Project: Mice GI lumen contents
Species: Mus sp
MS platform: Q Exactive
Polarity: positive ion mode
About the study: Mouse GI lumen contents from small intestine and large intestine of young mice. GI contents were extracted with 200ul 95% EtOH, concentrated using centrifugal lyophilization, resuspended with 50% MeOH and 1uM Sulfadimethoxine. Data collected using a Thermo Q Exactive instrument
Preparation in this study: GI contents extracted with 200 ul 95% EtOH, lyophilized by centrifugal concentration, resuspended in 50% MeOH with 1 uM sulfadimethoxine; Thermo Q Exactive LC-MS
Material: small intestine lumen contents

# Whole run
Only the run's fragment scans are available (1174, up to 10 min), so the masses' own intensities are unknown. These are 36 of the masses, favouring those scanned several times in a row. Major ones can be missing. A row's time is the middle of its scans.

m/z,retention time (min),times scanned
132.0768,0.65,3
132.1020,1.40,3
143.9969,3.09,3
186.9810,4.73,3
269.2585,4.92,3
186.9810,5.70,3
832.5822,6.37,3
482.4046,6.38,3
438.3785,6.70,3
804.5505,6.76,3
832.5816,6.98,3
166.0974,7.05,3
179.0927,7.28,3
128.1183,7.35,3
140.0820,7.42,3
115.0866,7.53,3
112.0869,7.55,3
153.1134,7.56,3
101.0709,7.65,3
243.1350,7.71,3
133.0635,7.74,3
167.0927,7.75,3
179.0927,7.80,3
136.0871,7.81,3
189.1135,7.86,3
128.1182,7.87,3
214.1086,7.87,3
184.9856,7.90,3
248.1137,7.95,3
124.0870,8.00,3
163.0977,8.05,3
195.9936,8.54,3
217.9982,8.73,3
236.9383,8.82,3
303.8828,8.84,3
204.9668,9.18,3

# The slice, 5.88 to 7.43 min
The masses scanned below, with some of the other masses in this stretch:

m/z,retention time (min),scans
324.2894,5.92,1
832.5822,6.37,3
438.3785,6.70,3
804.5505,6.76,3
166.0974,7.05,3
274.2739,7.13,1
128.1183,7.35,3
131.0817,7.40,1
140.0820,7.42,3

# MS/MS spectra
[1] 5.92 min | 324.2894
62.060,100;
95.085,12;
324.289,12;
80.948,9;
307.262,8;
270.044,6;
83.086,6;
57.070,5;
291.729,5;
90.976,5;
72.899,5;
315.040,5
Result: N-acylethanolamine; NAE 18:2; C20H37NO2; [M+H]+.
Fragment ions: 57.070: C4H9+ | 62.060: C2H8NO+ | 83.086: C6H11+ | 95.085: C7H11+ | 307.262: C20H35O2+ (loss of NH3) | 324.289: C20H38NO2+ (precursor)

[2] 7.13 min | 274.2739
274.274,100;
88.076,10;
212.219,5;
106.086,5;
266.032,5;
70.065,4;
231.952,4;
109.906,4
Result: The ion is C16H36NO2+.
Fragment ions: 70.065: C4H8N+ | 88.076: C4H10NO+ | 106.086: C4H12NO2+ | 274.274: C16H36NO2+ (precursor)

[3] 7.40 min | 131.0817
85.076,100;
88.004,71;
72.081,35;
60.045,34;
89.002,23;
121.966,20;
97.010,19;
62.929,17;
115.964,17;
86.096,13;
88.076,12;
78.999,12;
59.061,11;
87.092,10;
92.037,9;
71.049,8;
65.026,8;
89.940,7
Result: Likely formula C5H10N2O2 ([M+H]+, ion C5H11N2O2+).
Fragment ions: 59.061: C2H7N2+ (loss of C3H4O2) | 60.045: C2H6NO+ (loss of C3H5NO) | 71.049: C4H7O+ (loss of CH4N2O) | 72.081: C4H10N+ (loss of CHNO2) | 85.076: C4H9N2+ (loss of CH2O2) | 87.092: C4H11N2+ (loss of CO2) | 88.076: C4H10NO+ (loss of HNCO)

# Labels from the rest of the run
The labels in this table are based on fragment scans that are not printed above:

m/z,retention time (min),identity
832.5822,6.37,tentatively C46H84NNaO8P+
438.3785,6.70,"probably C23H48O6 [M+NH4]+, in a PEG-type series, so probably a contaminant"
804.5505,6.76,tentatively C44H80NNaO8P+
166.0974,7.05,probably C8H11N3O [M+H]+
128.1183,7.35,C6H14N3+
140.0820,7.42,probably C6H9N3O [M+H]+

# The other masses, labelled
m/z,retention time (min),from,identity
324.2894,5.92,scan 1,"NAE 18:2, C20H37NO2 [M+H]+"
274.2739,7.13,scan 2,C16H36NO2+
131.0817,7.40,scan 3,probably C5H10N2O2 [M+H]+